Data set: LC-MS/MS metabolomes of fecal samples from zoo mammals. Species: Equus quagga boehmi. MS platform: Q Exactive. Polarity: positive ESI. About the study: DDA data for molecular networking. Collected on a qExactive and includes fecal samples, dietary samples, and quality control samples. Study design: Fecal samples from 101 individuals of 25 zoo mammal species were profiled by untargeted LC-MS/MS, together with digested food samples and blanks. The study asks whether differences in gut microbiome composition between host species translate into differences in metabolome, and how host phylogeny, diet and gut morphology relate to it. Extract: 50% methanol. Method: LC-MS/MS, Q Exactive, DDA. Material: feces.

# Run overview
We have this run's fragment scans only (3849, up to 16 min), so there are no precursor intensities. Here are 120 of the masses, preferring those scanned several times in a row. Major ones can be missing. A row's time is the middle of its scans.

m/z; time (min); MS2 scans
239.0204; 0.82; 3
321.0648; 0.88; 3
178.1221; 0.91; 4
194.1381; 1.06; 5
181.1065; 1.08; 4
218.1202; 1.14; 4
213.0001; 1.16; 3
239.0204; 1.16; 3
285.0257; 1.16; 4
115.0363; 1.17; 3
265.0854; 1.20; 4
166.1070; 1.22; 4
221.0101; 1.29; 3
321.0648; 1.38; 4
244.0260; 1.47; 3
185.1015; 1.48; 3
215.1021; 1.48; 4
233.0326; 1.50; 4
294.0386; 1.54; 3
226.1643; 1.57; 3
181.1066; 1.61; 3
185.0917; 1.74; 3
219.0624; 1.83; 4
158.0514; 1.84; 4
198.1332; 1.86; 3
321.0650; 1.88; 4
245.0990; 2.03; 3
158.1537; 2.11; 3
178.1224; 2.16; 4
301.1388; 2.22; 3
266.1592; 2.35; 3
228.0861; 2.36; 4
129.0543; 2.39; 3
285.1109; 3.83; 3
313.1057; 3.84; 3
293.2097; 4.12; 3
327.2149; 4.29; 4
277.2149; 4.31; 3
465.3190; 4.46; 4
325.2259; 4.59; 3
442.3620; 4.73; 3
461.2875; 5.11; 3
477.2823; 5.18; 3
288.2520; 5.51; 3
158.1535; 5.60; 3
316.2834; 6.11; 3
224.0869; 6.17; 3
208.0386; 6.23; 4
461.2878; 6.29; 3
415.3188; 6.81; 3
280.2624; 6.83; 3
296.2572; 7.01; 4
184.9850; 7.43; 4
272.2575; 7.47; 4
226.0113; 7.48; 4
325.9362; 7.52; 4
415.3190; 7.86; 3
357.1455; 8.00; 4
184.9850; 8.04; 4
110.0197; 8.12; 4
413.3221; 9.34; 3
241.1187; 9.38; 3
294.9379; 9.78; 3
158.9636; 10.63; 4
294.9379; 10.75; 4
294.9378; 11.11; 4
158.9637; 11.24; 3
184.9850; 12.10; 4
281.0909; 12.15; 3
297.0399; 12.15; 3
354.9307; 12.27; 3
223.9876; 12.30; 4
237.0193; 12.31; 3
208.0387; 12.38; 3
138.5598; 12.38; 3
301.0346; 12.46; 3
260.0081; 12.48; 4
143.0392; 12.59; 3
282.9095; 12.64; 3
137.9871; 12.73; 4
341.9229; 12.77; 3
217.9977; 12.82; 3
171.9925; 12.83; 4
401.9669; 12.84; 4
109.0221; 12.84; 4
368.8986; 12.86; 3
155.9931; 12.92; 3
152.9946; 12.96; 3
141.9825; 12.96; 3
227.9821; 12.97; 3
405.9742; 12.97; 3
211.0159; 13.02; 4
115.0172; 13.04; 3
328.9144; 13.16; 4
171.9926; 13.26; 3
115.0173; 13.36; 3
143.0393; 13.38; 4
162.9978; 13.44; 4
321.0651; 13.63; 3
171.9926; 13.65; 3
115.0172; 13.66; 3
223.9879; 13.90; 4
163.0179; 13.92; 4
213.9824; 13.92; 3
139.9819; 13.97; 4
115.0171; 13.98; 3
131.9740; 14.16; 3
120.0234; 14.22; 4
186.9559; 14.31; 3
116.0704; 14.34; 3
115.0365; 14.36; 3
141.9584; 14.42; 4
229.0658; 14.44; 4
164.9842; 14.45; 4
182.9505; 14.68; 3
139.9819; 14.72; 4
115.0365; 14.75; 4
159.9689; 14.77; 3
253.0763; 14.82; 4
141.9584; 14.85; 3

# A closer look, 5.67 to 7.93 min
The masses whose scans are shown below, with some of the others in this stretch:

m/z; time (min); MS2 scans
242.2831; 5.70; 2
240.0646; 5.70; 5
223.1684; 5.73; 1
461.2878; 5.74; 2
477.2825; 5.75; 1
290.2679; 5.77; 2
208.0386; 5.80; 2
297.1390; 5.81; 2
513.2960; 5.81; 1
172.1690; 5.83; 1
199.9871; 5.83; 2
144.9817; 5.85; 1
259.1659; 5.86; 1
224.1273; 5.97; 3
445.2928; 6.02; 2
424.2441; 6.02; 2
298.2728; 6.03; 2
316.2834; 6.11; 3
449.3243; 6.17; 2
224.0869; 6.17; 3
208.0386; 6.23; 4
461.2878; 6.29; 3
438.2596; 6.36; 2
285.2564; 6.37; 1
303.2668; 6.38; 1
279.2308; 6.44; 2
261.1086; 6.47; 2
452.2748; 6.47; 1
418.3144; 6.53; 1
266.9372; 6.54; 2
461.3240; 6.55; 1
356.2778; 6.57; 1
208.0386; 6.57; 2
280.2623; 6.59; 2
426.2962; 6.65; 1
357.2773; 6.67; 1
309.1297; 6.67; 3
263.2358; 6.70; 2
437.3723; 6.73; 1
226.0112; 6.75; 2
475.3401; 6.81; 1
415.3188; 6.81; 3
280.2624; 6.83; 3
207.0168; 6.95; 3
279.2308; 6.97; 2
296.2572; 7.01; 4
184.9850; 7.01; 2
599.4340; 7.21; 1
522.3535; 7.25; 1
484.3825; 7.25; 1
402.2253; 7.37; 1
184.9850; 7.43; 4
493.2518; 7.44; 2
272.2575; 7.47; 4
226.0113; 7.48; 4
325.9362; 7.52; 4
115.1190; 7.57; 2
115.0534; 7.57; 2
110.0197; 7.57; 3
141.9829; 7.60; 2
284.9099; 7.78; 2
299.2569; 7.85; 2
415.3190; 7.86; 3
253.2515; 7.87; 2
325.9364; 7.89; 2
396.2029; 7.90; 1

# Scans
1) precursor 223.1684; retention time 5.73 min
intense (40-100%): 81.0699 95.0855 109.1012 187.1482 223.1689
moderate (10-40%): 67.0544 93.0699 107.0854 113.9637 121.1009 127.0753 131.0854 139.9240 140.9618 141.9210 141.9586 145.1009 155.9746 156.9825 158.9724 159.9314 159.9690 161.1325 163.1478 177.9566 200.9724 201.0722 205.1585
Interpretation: Likely formula C14H22O2 ([M+H]+, ion C14H23O2+). (p = 0.76).
Annotated peaks: 223.1689: C14H23O2+ precursor; 205.1585: C14H21O+ (H2O lost); 187.1482: C14H19+ (2 H2O lost); 163.1478: C12H19+ (C2H4O2 lost); 161.1325: C12H17+ (C2H6O2 lost); 145.1009: C11H13+; 127.0753: C7H11O2+ (C7H12 lost); 121.1009: C9H13+ (C5H10O2 lost); 109.1012: C8H13+ (C6H10O2 lost); 107.0854: C8H11+ (C6H12O2 lost); 95.0855: C7H11+ (C7H12O2 lost); 93.0699: C7H9+ (C7H14O2 lost); 81.0699: C6H9+ (C8H14O2 lost); 67.0544: C5H7+ (C9H16O2 lost)

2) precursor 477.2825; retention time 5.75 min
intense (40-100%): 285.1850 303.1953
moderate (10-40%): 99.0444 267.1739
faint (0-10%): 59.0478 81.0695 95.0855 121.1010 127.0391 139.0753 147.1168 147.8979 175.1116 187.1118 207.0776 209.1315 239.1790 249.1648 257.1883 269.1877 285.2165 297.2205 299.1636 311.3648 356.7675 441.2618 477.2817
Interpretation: Likely formula C27H40O7 ([M+H]+, ion C27H41O7+). (p = 0.84). Likely class: Steroids and steroid derivatives.
Annotated peaks: 477.2817: C27H41O7+ precursor; 441.2618: C27H37O5+ (2 H2O lost); 303.1953: C19H27O3+ (C8H14O4 lost); 285.1850: C19H25O2+ (C8H16O5 lost); 267.1739: C19H23O+; 249.1648: C19H21+; 147.1168: C11H15+; 139.0753: C8H11O2+; 127.0391: C6H7O3+; 99.0444: C5H7O2+

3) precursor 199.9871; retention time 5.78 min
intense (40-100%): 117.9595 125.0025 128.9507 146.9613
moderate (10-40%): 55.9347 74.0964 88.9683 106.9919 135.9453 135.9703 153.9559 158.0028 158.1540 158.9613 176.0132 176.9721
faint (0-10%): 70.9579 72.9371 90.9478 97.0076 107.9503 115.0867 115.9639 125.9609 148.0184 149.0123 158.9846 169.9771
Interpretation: Probably not a sample metabolite as such: iron adduct ion, FeC5H8N2O3+. (p = 0.95)

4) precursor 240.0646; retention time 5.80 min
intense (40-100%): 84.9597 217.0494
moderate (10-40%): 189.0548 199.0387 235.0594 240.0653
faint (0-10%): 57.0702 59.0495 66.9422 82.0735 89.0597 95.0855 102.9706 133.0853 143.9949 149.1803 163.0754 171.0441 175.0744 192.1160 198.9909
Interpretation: Probably not a sample metabolite as such: calcium adduct ion, CaC8H14N3O3+. (p = 0.84)

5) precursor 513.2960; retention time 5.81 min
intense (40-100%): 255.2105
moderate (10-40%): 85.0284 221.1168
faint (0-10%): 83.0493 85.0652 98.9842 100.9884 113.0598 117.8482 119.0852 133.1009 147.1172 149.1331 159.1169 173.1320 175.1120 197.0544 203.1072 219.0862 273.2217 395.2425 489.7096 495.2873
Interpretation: Formula candidates: C27H46O7P+ 0.81; C29H41N2O6+ 0.18. The first would be C27H45O7P as [M+H]+. Under C27H46O7P+: assigned ions: 255.2105 C19H27+, 221.1168 C13H17O3+, 175.1120 C12H15O+, 85.0284 C4H5O2+, 83.0493 C5H7O+.

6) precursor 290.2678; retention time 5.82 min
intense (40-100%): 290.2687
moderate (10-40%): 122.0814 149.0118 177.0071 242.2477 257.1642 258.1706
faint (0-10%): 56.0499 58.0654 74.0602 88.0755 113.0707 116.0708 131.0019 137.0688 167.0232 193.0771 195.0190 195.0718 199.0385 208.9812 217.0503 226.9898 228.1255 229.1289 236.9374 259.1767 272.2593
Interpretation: Best ion formula, uncertain: C16H36NO3+. A better scan would help confirm this.

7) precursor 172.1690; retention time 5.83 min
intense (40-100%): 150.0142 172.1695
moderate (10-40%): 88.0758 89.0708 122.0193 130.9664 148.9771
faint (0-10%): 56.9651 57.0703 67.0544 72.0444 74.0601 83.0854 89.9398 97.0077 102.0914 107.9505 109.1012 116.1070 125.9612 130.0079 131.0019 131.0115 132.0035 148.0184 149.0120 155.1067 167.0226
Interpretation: Likely formula C10H21NO ([M+H]+, ion C10H22NO+).

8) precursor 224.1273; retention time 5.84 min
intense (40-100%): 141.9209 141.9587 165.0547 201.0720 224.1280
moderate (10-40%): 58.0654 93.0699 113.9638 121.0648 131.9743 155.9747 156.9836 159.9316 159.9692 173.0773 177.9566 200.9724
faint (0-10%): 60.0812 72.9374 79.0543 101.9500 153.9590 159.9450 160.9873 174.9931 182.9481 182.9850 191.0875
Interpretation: Best ion formula, uncertain: C12H18NO3+. A better scan would help confirm this. Much of the strong signal is not assigned to this ion.

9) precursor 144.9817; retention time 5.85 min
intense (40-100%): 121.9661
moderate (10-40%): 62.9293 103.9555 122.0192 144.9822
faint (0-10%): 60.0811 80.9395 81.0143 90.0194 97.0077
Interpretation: Reads as inorganic or metal-containing ion. (p = 0.80)

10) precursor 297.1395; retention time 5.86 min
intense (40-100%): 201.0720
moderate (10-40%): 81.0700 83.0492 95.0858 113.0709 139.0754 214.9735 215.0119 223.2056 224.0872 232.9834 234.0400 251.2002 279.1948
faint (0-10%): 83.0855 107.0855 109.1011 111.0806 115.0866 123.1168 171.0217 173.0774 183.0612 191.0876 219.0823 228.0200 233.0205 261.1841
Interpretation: Low-mass fragments fit 113.0709 C5H9N2O+, 95.0858 C7H11+, 83.0492 C5H7O+, 81.0700 C6H9+.

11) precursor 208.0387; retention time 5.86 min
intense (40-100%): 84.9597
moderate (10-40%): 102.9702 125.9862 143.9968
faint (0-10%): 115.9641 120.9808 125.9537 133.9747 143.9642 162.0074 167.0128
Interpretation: Probably not a sample metabolite as such: calcium adduct ion, CaC7H10N3O2+. (p = 0.80)

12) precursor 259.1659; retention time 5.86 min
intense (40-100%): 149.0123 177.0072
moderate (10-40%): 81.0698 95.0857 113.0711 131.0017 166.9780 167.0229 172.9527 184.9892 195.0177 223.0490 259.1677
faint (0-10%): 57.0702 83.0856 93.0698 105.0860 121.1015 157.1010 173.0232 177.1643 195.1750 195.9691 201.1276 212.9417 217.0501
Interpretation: Composition C15H24NaO2+; not identified further. Another ion of the same compound would help confirm this. Much of the strong signal is not assigned to this ion.

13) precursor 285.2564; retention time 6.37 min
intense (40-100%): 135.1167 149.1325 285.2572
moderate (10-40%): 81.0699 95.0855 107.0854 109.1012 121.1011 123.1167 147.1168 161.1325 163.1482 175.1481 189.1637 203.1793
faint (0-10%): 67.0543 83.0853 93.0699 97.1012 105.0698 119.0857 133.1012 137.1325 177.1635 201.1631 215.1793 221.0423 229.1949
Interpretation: Composition C21H33+; not identified further. (p = 1.00). Likely class: Steroids and steroid derivatives.
Annotated peaks: 285.2572: C21H33+ precursor; 229.1949: C17H25+ (C4H8 lost); 215.1793: C16H23+ (C5H10 lost); 203.1793: C15H23+ (C6H10 lost); 201.1631: C15H21+ (C6H12 lost); 189.1637: C14H21+ (C7H12 lost); 177.1635: C13H21+ (C8H12 lost); 175.1481: C13H19+ (C8H14 lost); 163.1482: C12H19+ (C9H14 lost); 161.1325: C12H17+ (C9H16 lost); 149.1325: C11H17+ (C10H16 lost); 147.1168: C11H15+ (C10H18 lost); 137.1325: C10H17+ (C11H16 lost); 135.1167: C10H15+ (C11H18 lost); 133.1012: C10H13+ (C11H20 lost); 123.1167: C9H15+ (C12H18 lost); 121.1011: C9H13+ (C12H20 lost); 119.0857: C9H11+ (C12H22 lost); 109.1012: C8H13+ (C13H20 lost); 107.0854: C8H11+ (C13H22 lost); 105.0698: C8H9+ (C13H24 lost); 97.1012: C7H13+ (C14H20 lost); 95.0855: C7H11+ (C14H22 lost); 93.0699: C7H9+ (C14H24 lost); 83.0853: C6H11+; 81.0699: C6H9+; 67.0543: C5H7+

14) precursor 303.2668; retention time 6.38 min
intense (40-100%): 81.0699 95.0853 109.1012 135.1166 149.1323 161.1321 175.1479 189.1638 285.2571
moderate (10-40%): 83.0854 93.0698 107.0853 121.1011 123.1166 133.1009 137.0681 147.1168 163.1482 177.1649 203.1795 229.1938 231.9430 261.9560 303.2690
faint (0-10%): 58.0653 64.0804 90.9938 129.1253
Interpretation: Composition C21H35O+; not identified further. (p = 1.00).
Annotated peaks: 303.2690: C21H35O+ precursor; 285.2571: C21H33+ (H2O lost); 203.1795: C15H23+ (C6H12O lost); 189.1638: C14H21+ (C7H14O lost); 175.1479: C13H19+ (C8H16O lost); 163.1482: C12H19+ (C9H16O lost); 161.1321: C12H17+ (C9H18O lost); 149.1323: C11H17+ (C10H18O lost); 147.1168: C11H15+ (C10H20O lost); 135.1166: C10H15+ (C11H20O lost); 133.1009: C10H13+ (C11H22O lost); 123.1166: C9H15+ (C12H20O lost); 121.1011: C9H13+ (C12H22O lost); 109.1012: C8H13+ (C13H22O lost); 107.0853: C8H11+ (C13H24O lost); 95.0853: C7H11+; 93.0698: C7H9+; 83.0854: C6H11+; 81.0699: C6H9+
Possible structures (probability): pregnanediol, CC(O)C1CCC2C3CCC4CC(O)CCC4(C)C3CCC12C as [M+H-H2O]+: 11%; 5alpha-Pregnan-20-one, CC(=O)C1CCC2C3CCC4CCCCC4(C)C3CCC12C as [M+H]+: 8%; CC12CCCCC1=CCC1C2CCC2(C)C(CCO)CCC12 as [M+H]+: 6%; 3beta-Hydroxypregn-5-ene, CCC1CCC2C3CC=C4CC(O)CCC4(C)C3CCC12C as [M+H]+: 4%; something else: 71%

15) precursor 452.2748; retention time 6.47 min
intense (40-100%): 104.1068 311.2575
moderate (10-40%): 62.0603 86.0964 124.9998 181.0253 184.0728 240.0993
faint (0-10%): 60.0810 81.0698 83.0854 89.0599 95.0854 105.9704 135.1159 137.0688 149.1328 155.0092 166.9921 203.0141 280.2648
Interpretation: Composition C21H43NO7P+; not identified further. (p = 0.99). Likely class: Glycerophospholipids.
Annotated peaks: 311.2575: C19H35O3+ (C2H8NO4P lost); 240.0993: C8H19NO5P+; 184.0728: C5H15NO4P+; 181.0253: C5H10O5P+; 124.9998: C2H6O4P+; 104.1068: C5H14NO+; 86.0964: C5H12N+; 83.0854: C6H11+; 62.0603: C2H8NO+; 60.0810: C3H10N+

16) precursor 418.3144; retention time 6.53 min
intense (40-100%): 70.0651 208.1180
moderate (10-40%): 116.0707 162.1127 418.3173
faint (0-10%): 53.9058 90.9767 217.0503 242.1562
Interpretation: Level 4: C22H44NO6+.
Annotated peaks: 418.3173: C22H44NO6+ precursor; 208.1180: C8H18NO5+; 162.1127: C7H16NO3+; 116.0707: C5H10NO2+; 70.0651: C4H8N+

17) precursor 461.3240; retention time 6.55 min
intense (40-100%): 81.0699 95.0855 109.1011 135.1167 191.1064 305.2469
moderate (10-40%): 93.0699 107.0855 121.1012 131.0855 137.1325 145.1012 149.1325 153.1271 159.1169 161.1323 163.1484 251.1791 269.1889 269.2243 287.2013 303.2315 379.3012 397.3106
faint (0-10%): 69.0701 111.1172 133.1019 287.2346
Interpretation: Best ion formula, uncertain: C28H45O5+. (p = 0.63).
Annotated peaks: 397.3106: C27H41O2+ (CH2O2 + H2O lost); 305.2469: C20H33O2+ (C8H12O3 lost); 303.2315: C20H31O2+ (C8H14O3 lost); 287.2013: C19H27O2+ (C9H18O3 lost); 269.1889: C19H25O+ (C9H20O4 lost); 251.1791: C19H23+; 191.1064: C12H15O2+; 163.1484: C12H19+; 161.1323: C12H17+; 159.1169: C12H15+; 153.1271: C10H17O+; 149.1325: C11H17+; 145.1012: C11H13+; 137.1325: C10H17+; 135.1167: C10H15+; 133.1019: C10H13+; 131.0855: C10H11+; 121.1012: C9H13+; 111.1172: C8H15+; 109.1011: C8H13+; 107.0855: C8H11+; 95.0855: C7H11+; 93.0699: C7H9+; 81.0699: C6H9+; 69.0701: C5H9+

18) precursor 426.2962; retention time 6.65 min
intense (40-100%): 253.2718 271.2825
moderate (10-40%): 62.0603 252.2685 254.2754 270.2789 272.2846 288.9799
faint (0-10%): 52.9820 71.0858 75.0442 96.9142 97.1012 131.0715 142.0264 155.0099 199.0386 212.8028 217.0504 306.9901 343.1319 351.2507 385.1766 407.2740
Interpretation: Low-mass fragments fit 75.0442 C3H7O2+, 62.0603 C2H8NO+.

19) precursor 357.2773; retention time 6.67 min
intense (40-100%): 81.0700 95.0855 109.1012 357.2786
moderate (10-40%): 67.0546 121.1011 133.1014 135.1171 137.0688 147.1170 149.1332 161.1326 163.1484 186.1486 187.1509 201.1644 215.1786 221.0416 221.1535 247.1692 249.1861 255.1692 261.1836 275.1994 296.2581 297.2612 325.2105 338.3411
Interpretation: Composition C24H37O2+; not identified further. (p = 1.00). Likely class: Steroids and steroid derivatives.
Annotated peaks: 357.2786: C24H37O2+ precursor; 275.1994: C18H27O2+ (C6H10 lost); 247.1692: C16H23O2+ (C8H14 lost); 221.1535: C14H21O2+ (C10H16 lost); 215.1786: C16H23+ (C8H14O2 lost); 201.1644: C15H21+ (C9H16O2 lost); 163.1484: C12H19+ (C12H18O2 lost); 161.1326: C12H17+ (C12H20O2 lost); 149.1332: C11H17+; 147.1170: C11H15+; 135.1171: C10H15+; 133.1014: C10H13+; 121.1011: C9H13+; 109.1012: C8H13+; 95.0855: C7H11+; 81.0700: C6H9+; 67.0546: C5H7+

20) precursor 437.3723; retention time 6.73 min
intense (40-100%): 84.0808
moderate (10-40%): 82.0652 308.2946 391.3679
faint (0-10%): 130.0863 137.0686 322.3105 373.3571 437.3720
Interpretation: Likely formula C26H48N2O3 ([M+H]+, ion C26H49N2O3+). (p = 0.77). Likely class: Carboxylic acids and derivatives.
Annotated peaks: 437.3720: C26H49N2O3+ precursor; 391.3679: C25H47N2O+ (CH2O2 lost); 373.3571: C25H45N2+ (CH2O2 + H2O lost); 308.2946: C20H38NO+ (C6H11NO2 lost); 84.0808: C5H10N+; 82.0652: C5H8N+

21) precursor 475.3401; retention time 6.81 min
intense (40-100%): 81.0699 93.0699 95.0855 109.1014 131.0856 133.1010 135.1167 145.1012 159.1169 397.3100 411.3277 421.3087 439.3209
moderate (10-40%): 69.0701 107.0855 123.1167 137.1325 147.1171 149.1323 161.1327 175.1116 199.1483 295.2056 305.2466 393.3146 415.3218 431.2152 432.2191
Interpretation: Composition C29H47O5+; not identified further. (p = 0.94).
Annotated peaks: 439.3209: C29H43O3+ (2 H2O lost); 421.3087: C29H41O2+ (3 H2O lost); 415.3218: C27H43O3+ (C2H4O2 lost); 397.3100: C27H41O2+ (C2H6O3 lost); 393.3146: C28H41O+; 305.2466: C20H33O2+ (C9H14O3 lost); 199.1483: C15H19+; 175.1116: C12H15O+; 161.1327: C12H17+; 159.1169: C12H15+; 149.1323: C11H17+; 147.1171: C11H15+; 145.1012: C11H13+; 137.1325: C10H17+; 135.1167: C10H15+; 133.1010: C10H13+; 131.0856: C10H11+; 123.1167: C9H15+; 109.1014: C8H13+; 107.0855: C8H11+; 95.0855: C7H11+; 93.0699: C7H9+; 81.0699: C6H9+; 69.0701: C5H9+

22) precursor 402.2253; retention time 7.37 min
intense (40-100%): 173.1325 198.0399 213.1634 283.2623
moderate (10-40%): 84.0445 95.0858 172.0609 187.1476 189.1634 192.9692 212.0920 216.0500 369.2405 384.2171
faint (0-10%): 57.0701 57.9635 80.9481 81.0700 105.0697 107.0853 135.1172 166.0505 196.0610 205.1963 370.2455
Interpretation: Likely formula C23H31NO5 ([M+H]+, ion C23H32NO5+). (p = 0.89).
Annotated peaks: 384.2171: C23H30NO4+ (H2O lost); 213.1634: C16H21+ (C7H11NO5 lost); 212.0920: C10H14NO4+ (C13H18O lost); 198.0399: C8H8NO5+; 196.0610: C9H10NO4+; 189.1634: C14H21+; 187.1476: C14H19+; 173.1325: C13H17+; 172.0609: C7H10NO4+; 166.0505: C8H8NO3+; 135.1172: C10H15+; 107.0853: C8H11+; 105.0697: C8H9+; 95.0858: C7H11+; 84.0445: C4H6NO+; 81.0700: C6H9+; 57.0701: C4H9+
Possible structures for C23H31NO5 [M+H]+ (probability): CC=C(C)C1C=CC2CC(C)CCC2C1C(O)=C1C(=O)NC(CCC(=O)O)C1=O: 9%; CC=C(C)C=CC=CCC(C)CCC=CC(O)=C1C(=O)NC(CCC(=O)O)C1=O: 3%; CC=CC1C=CC2CC(C)CCC2C1(C)C(O)=C1C(=O)NC(CCC(=O)O)C1=O (in silico): 3%; something else: 85%

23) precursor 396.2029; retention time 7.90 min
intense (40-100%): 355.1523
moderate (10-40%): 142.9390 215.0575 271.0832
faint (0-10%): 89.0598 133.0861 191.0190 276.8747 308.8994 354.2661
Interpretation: Low-mass fragments fit 133.0861 C6H13O3+, 89.0598 C4H9O2+.

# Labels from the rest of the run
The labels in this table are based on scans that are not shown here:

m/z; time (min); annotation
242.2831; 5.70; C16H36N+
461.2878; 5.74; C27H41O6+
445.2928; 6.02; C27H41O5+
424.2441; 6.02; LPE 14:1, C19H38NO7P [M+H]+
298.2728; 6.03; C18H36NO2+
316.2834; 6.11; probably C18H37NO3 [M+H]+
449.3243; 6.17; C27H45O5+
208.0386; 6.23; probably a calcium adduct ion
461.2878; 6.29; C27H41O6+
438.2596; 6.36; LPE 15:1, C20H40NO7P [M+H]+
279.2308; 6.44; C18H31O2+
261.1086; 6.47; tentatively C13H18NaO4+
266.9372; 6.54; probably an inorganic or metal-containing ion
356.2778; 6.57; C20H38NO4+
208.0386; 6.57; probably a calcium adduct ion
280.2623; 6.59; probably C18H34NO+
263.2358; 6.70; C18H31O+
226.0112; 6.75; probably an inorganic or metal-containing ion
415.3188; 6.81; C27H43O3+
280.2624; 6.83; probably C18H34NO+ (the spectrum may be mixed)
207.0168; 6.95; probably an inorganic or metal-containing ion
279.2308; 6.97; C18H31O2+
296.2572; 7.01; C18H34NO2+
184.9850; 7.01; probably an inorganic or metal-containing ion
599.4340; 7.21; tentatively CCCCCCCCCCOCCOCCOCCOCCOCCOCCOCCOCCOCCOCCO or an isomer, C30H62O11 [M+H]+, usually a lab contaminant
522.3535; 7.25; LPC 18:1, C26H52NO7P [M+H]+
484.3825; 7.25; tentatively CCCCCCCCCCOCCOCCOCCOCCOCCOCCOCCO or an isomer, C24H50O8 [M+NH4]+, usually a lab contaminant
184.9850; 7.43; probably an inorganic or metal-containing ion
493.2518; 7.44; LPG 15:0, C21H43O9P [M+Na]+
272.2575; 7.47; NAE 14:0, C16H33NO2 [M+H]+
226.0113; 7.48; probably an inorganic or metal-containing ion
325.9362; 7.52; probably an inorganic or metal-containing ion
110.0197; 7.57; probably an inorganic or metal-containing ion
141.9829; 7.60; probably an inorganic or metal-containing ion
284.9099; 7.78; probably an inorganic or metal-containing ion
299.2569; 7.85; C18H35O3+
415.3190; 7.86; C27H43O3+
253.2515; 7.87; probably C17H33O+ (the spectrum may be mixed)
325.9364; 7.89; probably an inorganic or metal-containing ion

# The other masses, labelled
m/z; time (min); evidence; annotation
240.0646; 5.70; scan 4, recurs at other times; probably a calcium adduct ion (perhaps background, or a peak's tail)
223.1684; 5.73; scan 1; probably C14H22O2 [M+H]+
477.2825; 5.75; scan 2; probably C27H40O7 [M+H]+
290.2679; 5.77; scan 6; tentatively C16H36NO3+
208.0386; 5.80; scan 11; probably a calcium adduct ion
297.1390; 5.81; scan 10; not assigned
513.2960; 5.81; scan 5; not assigned
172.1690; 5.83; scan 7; probably C10H21NO [M+H]+
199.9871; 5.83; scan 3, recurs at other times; probably an iron adduct ion (perhaps background, or a peak's tail)
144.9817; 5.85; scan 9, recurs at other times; probably an inorganic or metal-containing ion (perhaps background, or a peak's tail)
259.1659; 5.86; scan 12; probably C15H24NaO2+ (the spectrum may be mixed)
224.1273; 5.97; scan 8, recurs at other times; tentatively C12H18NO3+ (the spectrum may be mixed) (perhaps background, or a peak's tail)
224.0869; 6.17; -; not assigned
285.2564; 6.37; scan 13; C21H33+
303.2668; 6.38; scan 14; C21H35O+
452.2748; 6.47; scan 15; C21H43NO7P+
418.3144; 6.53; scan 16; C22H44NO6+
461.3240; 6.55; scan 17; tentatively C28H45O5+
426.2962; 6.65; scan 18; not assigned
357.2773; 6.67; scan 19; C24H37O2+
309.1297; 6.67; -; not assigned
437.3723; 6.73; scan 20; probably C26H48N2O3 [M+H]+
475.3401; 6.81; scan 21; C29H47O5+
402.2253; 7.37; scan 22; probably C23H31NO5 [M+H]+
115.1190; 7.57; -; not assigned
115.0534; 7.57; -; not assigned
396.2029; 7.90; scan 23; not assigned